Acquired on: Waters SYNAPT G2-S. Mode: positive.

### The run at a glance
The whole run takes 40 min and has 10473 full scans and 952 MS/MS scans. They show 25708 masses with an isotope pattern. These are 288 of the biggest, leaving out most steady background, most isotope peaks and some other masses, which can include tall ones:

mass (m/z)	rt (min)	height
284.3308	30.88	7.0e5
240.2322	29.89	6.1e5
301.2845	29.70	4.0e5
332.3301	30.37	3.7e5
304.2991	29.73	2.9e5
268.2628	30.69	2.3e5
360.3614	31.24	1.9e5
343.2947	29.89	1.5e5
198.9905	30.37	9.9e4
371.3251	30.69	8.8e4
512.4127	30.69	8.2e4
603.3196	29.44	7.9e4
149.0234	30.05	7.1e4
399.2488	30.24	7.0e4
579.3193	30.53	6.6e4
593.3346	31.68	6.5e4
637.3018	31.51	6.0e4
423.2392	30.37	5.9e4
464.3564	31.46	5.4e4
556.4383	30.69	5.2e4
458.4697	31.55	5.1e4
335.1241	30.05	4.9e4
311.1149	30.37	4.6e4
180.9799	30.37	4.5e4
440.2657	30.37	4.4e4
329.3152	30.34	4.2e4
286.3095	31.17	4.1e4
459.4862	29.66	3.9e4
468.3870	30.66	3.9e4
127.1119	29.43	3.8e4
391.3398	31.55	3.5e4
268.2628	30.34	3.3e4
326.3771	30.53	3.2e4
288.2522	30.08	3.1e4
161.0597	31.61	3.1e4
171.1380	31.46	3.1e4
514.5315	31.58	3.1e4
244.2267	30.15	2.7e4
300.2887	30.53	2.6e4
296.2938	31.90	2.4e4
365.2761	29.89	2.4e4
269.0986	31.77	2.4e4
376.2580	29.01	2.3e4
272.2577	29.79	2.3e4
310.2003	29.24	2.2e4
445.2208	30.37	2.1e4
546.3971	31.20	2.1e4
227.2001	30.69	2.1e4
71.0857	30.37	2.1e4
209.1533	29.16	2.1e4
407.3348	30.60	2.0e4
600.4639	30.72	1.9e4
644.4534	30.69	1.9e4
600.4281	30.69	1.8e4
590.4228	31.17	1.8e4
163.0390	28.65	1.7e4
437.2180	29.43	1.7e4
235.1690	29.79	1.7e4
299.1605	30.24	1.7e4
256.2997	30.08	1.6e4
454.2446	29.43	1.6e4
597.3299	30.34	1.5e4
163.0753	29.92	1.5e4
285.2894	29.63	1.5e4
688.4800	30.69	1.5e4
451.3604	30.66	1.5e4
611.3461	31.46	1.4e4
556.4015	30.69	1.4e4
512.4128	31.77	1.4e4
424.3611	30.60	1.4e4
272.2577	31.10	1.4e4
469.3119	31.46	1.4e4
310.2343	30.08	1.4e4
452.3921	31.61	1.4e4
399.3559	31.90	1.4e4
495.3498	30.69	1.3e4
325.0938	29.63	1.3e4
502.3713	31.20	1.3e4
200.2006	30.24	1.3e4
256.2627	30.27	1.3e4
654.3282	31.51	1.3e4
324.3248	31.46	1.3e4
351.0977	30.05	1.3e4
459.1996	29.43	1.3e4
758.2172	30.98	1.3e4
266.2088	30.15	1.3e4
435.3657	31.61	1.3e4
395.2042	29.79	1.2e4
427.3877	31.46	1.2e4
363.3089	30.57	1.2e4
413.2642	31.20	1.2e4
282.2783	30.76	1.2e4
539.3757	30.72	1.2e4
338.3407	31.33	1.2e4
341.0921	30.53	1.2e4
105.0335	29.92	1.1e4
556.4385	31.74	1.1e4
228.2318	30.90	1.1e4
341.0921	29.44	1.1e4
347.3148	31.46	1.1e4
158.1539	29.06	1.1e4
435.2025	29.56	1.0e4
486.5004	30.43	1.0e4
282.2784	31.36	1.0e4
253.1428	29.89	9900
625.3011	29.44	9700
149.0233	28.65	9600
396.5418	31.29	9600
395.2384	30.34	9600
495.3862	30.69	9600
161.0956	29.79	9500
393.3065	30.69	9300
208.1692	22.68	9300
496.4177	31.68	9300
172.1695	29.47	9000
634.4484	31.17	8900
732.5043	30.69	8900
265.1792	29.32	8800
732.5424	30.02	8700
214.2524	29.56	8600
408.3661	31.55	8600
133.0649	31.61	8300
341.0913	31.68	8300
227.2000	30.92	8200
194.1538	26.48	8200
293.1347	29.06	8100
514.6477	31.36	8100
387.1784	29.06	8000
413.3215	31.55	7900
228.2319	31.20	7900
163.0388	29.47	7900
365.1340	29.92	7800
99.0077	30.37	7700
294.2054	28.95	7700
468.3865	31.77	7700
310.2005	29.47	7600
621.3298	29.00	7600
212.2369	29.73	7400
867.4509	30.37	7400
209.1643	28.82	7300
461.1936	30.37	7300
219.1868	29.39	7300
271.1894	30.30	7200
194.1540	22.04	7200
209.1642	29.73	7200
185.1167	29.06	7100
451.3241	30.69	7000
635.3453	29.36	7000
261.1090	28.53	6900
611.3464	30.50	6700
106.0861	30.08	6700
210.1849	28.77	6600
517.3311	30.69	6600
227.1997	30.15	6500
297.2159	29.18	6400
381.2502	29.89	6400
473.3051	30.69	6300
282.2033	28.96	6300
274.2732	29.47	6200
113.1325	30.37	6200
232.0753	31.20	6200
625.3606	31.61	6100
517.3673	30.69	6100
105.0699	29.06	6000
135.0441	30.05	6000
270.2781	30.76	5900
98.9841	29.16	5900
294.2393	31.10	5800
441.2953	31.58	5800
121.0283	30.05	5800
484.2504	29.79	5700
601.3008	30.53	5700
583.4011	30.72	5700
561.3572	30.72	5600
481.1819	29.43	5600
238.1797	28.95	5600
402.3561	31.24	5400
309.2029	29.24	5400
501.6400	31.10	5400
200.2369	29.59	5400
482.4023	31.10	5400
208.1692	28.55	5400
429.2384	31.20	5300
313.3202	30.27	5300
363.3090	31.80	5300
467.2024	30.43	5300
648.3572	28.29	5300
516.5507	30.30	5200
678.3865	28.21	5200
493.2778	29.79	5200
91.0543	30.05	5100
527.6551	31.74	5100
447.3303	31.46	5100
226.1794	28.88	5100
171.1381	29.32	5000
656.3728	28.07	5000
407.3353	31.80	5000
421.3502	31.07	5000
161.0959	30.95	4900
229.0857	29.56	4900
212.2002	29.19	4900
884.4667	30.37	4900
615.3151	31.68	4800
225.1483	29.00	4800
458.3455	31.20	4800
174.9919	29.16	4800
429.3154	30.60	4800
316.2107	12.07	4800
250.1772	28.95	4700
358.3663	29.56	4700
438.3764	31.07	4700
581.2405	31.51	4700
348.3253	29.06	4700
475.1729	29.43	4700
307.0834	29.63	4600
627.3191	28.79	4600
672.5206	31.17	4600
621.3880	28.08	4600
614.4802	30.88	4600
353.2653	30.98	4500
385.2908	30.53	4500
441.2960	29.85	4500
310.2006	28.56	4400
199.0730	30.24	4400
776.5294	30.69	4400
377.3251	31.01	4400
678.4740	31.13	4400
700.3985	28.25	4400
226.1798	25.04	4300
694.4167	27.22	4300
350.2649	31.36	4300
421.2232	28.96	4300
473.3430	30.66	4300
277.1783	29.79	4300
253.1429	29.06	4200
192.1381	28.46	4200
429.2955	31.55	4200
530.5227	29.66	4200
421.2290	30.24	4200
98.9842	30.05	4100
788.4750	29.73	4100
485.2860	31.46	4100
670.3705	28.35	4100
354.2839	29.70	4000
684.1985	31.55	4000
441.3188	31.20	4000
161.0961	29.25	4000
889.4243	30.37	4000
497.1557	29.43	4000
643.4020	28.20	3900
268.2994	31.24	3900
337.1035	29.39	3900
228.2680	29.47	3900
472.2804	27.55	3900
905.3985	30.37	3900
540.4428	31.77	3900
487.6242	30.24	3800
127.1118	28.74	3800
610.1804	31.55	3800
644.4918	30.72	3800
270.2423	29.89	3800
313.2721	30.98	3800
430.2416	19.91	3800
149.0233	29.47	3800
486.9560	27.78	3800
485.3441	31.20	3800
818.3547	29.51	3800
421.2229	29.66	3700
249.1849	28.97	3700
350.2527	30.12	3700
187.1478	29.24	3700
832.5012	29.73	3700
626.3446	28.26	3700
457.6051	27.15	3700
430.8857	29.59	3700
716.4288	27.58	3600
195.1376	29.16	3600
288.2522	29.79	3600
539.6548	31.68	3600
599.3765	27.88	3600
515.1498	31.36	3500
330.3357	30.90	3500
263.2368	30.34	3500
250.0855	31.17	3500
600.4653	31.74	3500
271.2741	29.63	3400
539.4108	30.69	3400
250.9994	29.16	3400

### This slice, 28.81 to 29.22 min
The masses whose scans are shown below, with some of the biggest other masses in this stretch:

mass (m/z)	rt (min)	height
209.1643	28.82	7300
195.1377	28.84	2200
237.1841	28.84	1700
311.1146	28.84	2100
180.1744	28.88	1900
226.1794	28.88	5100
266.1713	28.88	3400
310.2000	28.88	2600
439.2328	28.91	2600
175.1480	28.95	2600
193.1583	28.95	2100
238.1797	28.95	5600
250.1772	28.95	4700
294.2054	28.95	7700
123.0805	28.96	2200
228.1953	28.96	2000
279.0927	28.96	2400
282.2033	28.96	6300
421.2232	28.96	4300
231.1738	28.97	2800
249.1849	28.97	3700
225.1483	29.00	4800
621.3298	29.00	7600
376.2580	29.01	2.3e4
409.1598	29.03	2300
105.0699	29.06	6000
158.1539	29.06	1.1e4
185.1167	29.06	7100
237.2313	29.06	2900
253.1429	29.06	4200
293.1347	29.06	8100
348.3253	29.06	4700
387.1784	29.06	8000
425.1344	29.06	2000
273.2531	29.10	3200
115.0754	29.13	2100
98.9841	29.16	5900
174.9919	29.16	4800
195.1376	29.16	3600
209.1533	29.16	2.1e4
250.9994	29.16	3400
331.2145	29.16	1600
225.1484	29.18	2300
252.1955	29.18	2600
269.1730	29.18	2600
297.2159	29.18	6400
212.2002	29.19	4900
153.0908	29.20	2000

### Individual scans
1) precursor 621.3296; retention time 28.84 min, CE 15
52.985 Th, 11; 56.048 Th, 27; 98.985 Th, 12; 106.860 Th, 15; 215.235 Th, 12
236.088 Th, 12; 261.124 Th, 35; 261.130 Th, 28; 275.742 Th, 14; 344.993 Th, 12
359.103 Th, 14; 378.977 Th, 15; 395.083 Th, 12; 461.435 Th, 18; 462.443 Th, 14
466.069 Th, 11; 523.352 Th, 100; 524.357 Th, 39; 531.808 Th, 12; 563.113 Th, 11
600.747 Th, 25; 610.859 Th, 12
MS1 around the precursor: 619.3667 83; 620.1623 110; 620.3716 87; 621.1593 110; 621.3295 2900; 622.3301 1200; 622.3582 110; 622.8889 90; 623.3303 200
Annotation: The ion is C29H54N2O8PS+. This scan alone may not settle the call.

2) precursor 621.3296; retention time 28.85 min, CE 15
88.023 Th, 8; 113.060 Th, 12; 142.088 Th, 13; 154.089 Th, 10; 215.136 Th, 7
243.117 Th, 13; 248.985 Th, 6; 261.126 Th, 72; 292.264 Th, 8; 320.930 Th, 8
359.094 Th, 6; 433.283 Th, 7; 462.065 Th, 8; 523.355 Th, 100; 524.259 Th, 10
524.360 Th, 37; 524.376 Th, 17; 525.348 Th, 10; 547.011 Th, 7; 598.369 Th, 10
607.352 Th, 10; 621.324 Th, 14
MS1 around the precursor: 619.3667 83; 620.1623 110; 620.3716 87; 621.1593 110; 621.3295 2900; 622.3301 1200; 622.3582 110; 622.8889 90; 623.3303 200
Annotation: Tentatively CCCCCC=CCC=CCCCCCCCC(=O)SCCNC(=O)CCNC(=O)C(O)C(C)(C)COP(=O)(O)O or a related isomer (C29H53N2O8PS, [M+H]+). (p = 0.67). Likely class: Carboxylic acids and derivatives. This scan alone may not settle the call.
Fragment ions: 88.023 = C3H6NS+; 113.060 = C6H9O2+; 142.088 = C7H12NO2+; 215.136 = C10H19N2O3+; 292.264 = C19H34NO+; 523.355 = C29H51N2O4S+ (H3PO4 lost); 621.324 = precursor

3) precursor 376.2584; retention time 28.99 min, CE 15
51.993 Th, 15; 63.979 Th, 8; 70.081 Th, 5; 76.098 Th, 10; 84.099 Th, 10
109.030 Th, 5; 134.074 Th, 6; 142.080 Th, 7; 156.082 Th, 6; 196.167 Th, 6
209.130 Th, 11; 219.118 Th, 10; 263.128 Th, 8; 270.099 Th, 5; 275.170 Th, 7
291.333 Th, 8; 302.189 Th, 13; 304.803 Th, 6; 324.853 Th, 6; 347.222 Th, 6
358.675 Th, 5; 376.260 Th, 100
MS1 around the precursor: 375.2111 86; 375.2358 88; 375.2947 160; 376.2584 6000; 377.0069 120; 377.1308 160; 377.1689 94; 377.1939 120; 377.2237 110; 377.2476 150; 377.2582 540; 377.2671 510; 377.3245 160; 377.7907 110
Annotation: The ion is C21H34N3O3+. This scan alone may not settle the call.

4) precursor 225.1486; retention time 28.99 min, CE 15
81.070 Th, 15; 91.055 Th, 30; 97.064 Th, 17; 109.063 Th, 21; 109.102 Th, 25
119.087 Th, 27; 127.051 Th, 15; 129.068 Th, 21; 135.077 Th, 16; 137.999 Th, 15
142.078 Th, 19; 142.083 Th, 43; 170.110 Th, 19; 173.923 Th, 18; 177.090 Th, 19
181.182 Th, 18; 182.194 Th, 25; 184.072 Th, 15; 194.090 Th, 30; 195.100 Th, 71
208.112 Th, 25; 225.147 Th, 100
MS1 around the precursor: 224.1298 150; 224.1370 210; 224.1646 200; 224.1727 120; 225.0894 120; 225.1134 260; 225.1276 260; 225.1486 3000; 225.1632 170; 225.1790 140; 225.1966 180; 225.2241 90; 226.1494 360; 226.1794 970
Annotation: Tentative composition C13H21O3+.

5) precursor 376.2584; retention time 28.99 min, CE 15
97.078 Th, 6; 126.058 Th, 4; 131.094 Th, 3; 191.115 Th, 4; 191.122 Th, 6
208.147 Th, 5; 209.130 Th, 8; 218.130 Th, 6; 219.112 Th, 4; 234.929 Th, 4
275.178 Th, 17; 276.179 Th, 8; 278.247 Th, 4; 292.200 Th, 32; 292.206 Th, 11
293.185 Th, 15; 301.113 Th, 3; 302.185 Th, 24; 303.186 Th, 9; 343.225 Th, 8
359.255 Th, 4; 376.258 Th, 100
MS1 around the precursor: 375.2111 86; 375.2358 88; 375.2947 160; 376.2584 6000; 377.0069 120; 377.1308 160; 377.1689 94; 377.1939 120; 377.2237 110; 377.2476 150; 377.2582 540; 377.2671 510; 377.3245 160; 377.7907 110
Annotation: Tentatively CC(C)(C)C(=O)Nc1cc(NC(=O)C(C)(C)C)cc(NC(=O)C(C)(C)C)c1 (C21H33N3O3, [M+H]+). (p = 0.65). Likely class: Benzene and substituted derivatives. This scan alone may not settle the call.
Fragment ions: 219.112 = C12H15N2O2+; 278.247 = C18H32NO+ (C3H2N2O2 lost); 292.200 = C16H26N3O2+ (C5H8O lost); 293.185 = C16H25N2O3+ (C5H9N lost); 302.185 = C17H24N3O2+ (C4H10O lost); 376.258 = precursor
Candidates for C21H33N3O3 [M+H]+, with the chance of each: 0.65 CC(C)(C)C(=O)Nc1cc(NC(=O)C(C)(C)C)cc(NC(=O)C(C)(C)C)c1; 0.35 none of these

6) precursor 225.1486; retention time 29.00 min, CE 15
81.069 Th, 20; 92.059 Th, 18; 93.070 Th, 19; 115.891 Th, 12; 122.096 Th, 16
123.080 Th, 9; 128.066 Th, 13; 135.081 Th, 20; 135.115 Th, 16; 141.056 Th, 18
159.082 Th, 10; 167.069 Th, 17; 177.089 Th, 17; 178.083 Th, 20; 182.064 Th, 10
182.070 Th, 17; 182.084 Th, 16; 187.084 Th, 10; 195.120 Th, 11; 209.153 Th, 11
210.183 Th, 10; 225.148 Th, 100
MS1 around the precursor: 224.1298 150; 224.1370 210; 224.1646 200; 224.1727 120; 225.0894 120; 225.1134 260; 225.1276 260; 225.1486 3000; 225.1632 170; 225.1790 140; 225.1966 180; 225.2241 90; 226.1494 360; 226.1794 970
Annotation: Tentative composition C13H21O3+.

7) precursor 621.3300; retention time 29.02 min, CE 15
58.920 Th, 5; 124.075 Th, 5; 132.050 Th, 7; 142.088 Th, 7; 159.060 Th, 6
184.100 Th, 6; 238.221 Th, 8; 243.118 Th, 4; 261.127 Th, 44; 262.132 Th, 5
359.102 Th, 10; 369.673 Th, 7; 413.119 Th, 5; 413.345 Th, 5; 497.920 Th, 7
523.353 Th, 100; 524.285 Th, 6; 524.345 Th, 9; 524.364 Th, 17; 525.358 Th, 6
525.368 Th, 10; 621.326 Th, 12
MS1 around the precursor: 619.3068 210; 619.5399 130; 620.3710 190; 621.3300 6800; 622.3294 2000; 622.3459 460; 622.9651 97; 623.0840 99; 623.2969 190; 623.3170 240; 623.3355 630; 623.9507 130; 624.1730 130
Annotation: Tentatively CCCCCC=CCC=CCCCCCCCC(=O)SCCNC(=O)CCNC(=O)C(O)C(C)(C)COP(=O)(O)O or a related isomer (C29H53N2O8PS, [M+H]+). (p = 0.67). Likely class: Carboxylic acids and derivatives.
Fragment ions: 124.075 = C7H10NO+; 159.060 = C6H11N2OS+; 413.345 = C25H49O2S+; 523.353 = C29H51N2O4S+ (H3PO4 lost); 524.345 = C29H51NO5P+ (H3NO3S lost); 621.326 = precursor

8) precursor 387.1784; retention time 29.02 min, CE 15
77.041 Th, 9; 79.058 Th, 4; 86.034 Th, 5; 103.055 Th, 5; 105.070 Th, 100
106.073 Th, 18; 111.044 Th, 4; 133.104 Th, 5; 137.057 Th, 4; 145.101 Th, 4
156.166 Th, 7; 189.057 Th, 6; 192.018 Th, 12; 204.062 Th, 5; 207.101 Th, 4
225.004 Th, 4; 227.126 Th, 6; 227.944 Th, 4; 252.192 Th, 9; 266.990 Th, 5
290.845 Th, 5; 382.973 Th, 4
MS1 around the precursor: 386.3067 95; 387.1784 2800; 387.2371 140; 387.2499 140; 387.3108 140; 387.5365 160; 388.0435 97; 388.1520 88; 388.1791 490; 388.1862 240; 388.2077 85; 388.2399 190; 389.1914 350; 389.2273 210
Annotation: Ion C22H27O6+, likely [M+H]+ of C22H26O6; structure open. This scan alone may not settle the call. (p = 0.77).
Fragment ions: 103.055 = C8H7+; 105.070 = C8H9+; 111.044 = C6H7O2+; 145.101 = C11H13+; 227.126 = C12H19O4+
Candidates for C22H26O6 [M+H]+, with the chance of each: 0.42 Cc1ccc(C2OC3COC(c4ccc(C)cc4)OC3C(C(O)CO)O2)cc1; 0.06 Cc1ccccc1C1OC2COC(c3ccccc3C)OC2C(C(O)CO)O1; 0.03 Cc1ccc(C2OCC(C3OC(c4ccc(C)cc4)OC3C(O)CO)O2)cc1; 0.03 Cc1ccc(C2OCC(C(O)C(O)C3COC(c4ccc(C)cc4)O3)O2)cc1; 0.46 none of these

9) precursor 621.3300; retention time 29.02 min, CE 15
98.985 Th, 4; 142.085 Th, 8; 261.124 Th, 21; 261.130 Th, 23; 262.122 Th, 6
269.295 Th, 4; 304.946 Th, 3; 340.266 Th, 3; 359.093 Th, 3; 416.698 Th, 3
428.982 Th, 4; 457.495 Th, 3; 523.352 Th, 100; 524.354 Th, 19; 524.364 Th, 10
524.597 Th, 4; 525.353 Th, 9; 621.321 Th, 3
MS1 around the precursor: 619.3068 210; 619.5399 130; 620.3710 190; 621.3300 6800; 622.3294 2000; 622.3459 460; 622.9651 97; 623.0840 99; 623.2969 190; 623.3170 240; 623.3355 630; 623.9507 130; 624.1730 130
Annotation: Tentatively CCCCCC=CCC=CCCCCCCCC(=O)SCCNC(=O)CCNC(=O)C(O)C(C)(C)COP(=O)(O)O or a related isomer (C29H53N2O8PS, [M+H]+). (p = 0.66). Likely class: Carboxylic acids and derivatives.
Fragment ions: 98.985 = H4O4P+; 142.085 = C7H12NO2+; 269.295 = C17H37N2+; 523.352 = C29H51N2O4S+ (H3PO4 lost)

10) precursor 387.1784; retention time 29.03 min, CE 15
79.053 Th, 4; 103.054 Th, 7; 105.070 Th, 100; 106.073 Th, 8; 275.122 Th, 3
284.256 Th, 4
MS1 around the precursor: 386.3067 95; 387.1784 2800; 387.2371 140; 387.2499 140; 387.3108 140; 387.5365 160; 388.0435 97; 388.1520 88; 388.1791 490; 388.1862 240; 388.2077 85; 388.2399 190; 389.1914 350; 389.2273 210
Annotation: Tentatively Cc1ccc(C2OC3COC(c4ccc(C)cc4)OC3C(C(O)CO)O2)cc1 (C22H26O6, [M+H]+). (p = 0.56).
Fragment ions: 103.054 = C8H7+; 105.070 = C8H9+
Candidates for C22H26O6 [M+H]+, with the chance of each: 0.56 Cc1ccc(C2OC3COC(c4ccc(C)cc4)OC3C(C(O)CO)O2)cc1; 0.44 none of these

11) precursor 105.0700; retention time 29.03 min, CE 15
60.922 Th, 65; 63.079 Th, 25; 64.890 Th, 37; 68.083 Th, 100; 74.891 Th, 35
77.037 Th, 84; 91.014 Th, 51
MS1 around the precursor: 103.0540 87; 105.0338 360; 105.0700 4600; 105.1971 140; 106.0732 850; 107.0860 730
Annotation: The ion is C8H9+. Possibly formed in the source. Much of the strong signal is not assigned to this ion.

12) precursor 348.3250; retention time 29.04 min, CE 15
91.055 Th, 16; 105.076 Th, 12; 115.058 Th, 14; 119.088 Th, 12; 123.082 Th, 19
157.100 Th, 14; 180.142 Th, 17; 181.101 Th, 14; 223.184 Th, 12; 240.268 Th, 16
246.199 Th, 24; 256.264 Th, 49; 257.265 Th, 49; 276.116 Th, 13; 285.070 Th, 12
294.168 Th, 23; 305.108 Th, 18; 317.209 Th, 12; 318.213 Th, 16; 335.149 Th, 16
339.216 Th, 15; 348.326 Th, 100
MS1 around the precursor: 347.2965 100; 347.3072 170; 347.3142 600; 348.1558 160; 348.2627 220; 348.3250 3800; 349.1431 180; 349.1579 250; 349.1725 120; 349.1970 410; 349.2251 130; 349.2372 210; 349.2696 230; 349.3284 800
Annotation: Tentative composition C23H42NO+. This spectrum alone may not be enough to confirm it. Much of the strong signal is not assigned to this ion.

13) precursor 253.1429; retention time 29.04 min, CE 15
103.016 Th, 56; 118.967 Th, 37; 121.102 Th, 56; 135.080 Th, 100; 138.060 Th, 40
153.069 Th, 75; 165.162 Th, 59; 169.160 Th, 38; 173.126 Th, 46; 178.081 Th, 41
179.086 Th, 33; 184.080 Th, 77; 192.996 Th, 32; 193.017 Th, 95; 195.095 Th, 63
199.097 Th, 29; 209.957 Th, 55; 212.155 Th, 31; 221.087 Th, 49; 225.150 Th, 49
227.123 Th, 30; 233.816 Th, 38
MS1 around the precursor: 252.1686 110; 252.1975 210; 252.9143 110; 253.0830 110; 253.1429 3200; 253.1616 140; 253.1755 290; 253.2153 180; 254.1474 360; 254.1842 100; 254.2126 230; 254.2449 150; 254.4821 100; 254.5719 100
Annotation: Neutral losses: C5H8O4 to 121.102. Small ions: 121.102 C9H13+.

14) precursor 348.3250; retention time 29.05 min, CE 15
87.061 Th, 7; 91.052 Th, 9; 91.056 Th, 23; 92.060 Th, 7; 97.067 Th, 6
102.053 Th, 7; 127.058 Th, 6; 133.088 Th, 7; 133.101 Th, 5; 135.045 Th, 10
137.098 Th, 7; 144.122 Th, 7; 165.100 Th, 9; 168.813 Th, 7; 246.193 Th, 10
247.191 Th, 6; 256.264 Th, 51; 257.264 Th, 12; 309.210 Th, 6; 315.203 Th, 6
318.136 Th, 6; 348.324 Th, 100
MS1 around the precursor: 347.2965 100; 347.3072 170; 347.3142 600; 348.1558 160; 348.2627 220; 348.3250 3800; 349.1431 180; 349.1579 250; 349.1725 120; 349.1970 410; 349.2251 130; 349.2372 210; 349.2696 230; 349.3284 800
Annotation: Tentative composition C23H42NO+. This spectrum alone may not be enough to confirm it.

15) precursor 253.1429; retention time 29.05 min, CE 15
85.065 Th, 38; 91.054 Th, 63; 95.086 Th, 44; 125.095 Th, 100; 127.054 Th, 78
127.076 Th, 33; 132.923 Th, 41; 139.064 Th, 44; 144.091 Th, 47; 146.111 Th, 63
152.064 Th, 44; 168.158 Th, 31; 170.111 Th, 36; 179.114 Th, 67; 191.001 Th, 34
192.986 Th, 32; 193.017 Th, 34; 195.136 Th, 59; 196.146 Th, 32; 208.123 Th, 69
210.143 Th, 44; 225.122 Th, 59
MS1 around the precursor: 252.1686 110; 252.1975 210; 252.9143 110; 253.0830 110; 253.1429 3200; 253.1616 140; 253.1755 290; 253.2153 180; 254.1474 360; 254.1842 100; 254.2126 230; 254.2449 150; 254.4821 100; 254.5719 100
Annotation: Tentative composition C14H21O4+. This spectrum alone may not be enough to confirm it. Much of the strong signal is not assigned to this ion.

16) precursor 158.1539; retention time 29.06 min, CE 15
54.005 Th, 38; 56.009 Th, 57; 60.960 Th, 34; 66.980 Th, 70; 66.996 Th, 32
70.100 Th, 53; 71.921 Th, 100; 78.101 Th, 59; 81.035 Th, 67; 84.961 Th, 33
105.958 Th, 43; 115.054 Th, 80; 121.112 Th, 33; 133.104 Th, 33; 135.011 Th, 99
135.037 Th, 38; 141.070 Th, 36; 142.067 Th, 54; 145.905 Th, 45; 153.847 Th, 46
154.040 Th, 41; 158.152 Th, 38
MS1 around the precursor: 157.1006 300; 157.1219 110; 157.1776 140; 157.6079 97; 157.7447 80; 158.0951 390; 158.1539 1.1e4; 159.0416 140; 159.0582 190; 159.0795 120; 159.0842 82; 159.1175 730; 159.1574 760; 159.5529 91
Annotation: Tentative composition C9H20NO+. Much of the strong signal is not assigned to this ion.

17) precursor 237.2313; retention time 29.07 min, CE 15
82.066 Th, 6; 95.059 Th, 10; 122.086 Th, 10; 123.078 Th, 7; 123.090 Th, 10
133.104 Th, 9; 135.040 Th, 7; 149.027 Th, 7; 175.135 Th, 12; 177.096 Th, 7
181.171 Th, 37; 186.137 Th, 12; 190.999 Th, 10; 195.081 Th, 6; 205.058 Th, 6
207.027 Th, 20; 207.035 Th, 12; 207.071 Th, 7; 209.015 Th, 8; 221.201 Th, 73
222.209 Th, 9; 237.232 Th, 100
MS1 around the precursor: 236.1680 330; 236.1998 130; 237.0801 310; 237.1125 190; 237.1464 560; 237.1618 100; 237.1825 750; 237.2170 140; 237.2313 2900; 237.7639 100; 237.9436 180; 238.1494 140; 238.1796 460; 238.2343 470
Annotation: Small ions: 82.066 C5H8N+. Tentative formulas, best first: C15H29N2+, score 0.28. The spectrum may be mixed.

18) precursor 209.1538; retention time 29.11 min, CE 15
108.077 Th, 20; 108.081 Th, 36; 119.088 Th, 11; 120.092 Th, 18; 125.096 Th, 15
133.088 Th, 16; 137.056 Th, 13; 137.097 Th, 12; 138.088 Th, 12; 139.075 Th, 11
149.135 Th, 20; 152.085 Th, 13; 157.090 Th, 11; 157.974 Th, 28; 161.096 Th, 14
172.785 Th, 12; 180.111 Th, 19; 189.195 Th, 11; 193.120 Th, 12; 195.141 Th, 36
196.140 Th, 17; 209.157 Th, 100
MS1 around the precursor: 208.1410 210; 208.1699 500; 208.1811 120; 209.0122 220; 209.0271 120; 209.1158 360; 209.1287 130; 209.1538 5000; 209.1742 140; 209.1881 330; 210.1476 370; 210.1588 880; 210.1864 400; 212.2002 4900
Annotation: Not annotated.

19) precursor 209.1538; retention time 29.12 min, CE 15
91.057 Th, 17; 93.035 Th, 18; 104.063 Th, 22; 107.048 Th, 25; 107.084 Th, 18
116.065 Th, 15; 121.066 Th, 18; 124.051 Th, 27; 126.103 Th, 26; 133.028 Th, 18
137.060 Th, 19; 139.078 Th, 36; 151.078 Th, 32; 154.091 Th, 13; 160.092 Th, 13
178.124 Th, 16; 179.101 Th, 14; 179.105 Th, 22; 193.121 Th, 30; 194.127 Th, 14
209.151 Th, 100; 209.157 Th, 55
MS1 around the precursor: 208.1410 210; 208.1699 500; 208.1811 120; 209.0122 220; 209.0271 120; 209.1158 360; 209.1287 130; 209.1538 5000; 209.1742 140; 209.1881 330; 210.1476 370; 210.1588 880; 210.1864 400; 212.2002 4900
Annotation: Tentative composition C13H21O2+. This scan alone may not settle the call.

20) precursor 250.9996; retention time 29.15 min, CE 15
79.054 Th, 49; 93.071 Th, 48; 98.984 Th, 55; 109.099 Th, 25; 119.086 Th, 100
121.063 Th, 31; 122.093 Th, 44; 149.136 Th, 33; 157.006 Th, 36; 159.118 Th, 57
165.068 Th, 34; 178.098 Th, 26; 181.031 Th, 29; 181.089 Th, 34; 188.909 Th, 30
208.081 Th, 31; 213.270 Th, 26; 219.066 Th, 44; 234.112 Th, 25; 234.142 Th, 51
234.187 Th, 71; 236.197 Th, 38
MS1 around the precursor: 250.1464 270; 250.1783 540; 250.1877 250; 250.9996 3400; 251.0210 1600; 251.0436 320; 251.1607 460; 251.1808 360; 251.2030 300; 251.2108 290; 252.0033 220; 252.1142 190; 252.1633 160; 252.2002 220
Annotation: Unknown. The spectrum may be mixed.

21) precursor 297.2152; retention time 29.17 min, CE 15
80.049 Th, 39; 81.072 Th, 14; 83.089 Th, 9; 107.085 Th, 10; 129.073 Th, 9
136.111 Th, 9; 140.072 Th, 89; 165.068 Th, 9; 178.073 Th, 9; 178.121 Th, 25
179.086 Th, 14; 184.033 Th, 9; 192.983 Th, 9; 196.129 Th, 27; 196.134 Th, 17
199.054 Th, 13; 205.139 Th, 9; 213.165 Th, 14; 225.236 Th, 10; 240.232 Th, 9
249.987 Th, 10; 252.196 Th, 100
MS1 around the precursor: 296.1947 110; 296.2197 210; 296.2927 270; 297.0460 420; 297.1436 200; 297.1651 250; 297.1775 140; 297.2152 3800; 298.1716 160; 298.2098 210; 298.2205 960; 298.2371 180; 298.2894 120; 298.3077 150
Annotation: Small ions: 140.072 C7H10NO2+. Tentative formulas, best first: C16H29N2O3+, score 0.36.

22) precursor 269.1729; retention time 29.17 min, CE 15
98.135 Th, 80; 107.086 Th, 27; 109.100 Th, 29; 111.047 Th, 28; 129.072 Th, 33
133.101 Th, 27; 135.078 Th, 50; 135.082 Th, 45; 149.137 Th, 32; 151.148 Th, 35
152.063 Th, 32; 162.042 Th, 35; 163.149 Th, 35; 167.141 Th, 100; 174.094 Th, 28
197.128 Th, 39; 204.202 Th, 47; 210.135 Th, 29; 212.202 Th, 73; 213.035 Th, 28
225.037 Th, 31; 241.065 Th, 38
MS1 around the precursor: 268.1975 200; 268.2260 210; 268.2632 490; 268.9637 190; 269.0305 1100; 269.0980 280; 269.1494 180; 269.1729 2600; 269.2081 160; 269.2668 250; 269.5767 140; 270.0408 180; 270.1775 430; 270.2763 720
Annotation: Small ions: 163.149 C12H19+, 107.086 C8H11+. The spectrum may be mixed.

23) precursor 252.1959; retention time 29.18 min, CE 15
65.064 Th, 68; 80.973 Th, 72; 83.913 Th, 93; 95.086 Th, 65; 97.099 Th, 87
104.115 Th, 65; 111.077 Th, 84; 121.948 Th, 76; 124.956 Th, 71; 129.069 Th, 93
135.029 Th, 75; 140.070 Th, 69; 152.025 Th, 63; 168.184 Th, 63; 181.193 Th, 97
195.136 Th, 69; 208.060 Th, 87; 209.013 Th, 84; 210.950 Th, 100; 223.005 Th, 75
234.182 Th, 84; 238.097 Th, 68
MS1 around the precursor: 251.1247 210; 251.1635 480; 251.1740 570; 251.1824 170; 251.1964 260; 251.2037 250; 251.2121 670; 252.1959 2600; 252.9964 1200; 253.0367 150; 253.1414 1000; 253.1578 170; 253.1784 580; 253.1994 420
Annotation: Tentative composition C15H26NO2+. Much of the strong signal is not assigned to this ion.

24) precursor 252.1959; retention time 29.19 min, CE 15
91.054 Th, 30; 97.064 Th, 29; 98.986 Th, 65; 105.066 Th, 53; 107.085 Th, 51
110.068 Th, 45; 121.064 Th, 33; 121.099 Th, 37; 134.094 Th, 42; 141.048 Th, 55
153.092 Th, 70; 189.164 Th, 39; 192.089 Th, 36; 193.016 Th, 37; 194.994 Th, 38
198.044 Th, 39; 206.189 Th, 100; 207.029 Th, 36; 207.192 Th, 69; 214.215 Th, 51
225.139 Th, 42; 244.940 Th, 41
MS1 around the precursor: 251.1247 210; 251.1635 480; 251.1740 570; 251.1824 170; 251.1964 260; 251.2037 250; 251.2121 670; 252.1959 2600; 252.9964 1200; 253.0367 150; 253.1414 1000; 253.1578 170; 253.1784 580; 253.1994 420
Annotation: Tentative composition C15H26NO2+. Much of the strong signal is not assigned to this ion.

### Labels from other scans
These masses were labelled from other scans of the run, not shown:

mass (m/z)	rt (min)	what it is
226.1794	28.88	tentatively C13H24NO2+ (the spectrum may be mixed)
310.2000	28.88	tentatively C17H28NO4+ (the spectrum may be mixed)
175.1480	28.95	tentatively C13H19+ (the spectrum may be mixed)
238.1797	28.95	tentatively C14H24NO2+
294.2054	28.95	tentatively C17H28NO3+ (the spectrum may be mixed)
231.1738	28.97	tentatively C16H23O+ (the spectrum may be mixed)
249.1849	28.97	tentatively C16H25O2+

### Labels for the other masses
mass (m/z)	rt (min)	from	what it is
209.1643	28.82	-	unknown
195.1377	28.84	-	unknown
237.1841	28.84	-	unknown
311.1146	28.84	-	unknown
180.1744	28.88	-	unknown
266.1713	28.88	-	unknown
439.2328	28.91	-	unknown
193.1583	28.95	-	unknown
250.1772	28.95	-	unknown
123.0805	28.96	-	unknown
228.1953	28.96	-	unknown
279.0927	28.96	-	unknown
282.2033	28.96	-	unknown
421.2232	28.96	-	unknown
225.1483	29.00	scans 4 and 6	tentatively C13H21O3+, in a PEG-type series, so probably a contaminant
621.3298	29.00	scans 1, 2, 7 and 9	tentatively CCCCCC=CCC=CCCCCCCCC(=O)SCCNC(=O)CCNC(=O)C(O)C(C)(C)COP(=O)(O)O or an isomer, C29H53N2O8PS [M+H]+
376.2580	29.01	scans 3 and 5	tentatively CC(C)(C)C(=O)Nc1cc(NC(=O)C(C)(C)C)cc(NC(=O)C(C)(C)C)c1, C21H33N3O3 [M+H]+, usually a lab contaminant
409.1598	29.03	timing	probably [M+Na]+ of the molecule that gives 387.1784 (C22H26O6)
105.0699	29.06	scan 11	probably C8H9+ (the spectrum may be mixed)
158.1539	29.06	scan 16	tentatively C9H20NO+ (the spectrum may be mixed)
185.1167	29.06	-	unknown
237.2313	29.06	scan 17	unknown
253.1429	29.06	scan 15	tentatively C14H21O4+ (the spectrum may be mixed)
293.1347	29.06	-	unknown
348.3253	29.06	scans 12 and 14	tentatively C23H42NO+ (the spectrum may be mixed)
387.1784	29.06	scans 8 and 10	tentatively Cc1ccc(C2OC3COC(c4ccc(C)cc4)OC3C(C(O)CO)O2)cc1, C22H26O6 [M+H]+
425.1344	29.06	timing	probably [M+K]+ of the molecule that gives 387.1784 (C22H26O6)
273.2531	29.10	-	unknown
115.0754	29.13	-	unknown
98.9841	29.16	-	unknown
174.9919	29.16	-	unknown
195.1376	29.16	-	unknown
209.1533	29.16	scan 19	tentatively C13H21O2+
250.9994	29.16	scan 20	unknown
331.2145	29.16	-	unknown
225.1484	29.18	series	likely a PEG-type polymer or detergent, in a series 44.026 Da apart in neutral mass
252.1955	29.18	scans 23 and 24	tentatively C15H26NO2+ (the spectrum may be mixed)
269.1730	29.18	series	likely a PEG-type polymer or detergent, in a series 44.026 Da apart in neutral mass
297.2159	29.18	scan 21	unknown
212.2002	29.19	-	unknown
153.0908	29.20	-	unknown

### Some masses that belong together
- At 29.06 min, 3 masses probably come from one molecule, tentatively Cc1ccc(C2OC3COC(c4ccc(C)cc4)OC3C(C(O)CO)O2)cc1 (C22H26O6): 387.1784 [M+H]+, 409.1598 [M+Na]+ and 425.1344 [M+K]+.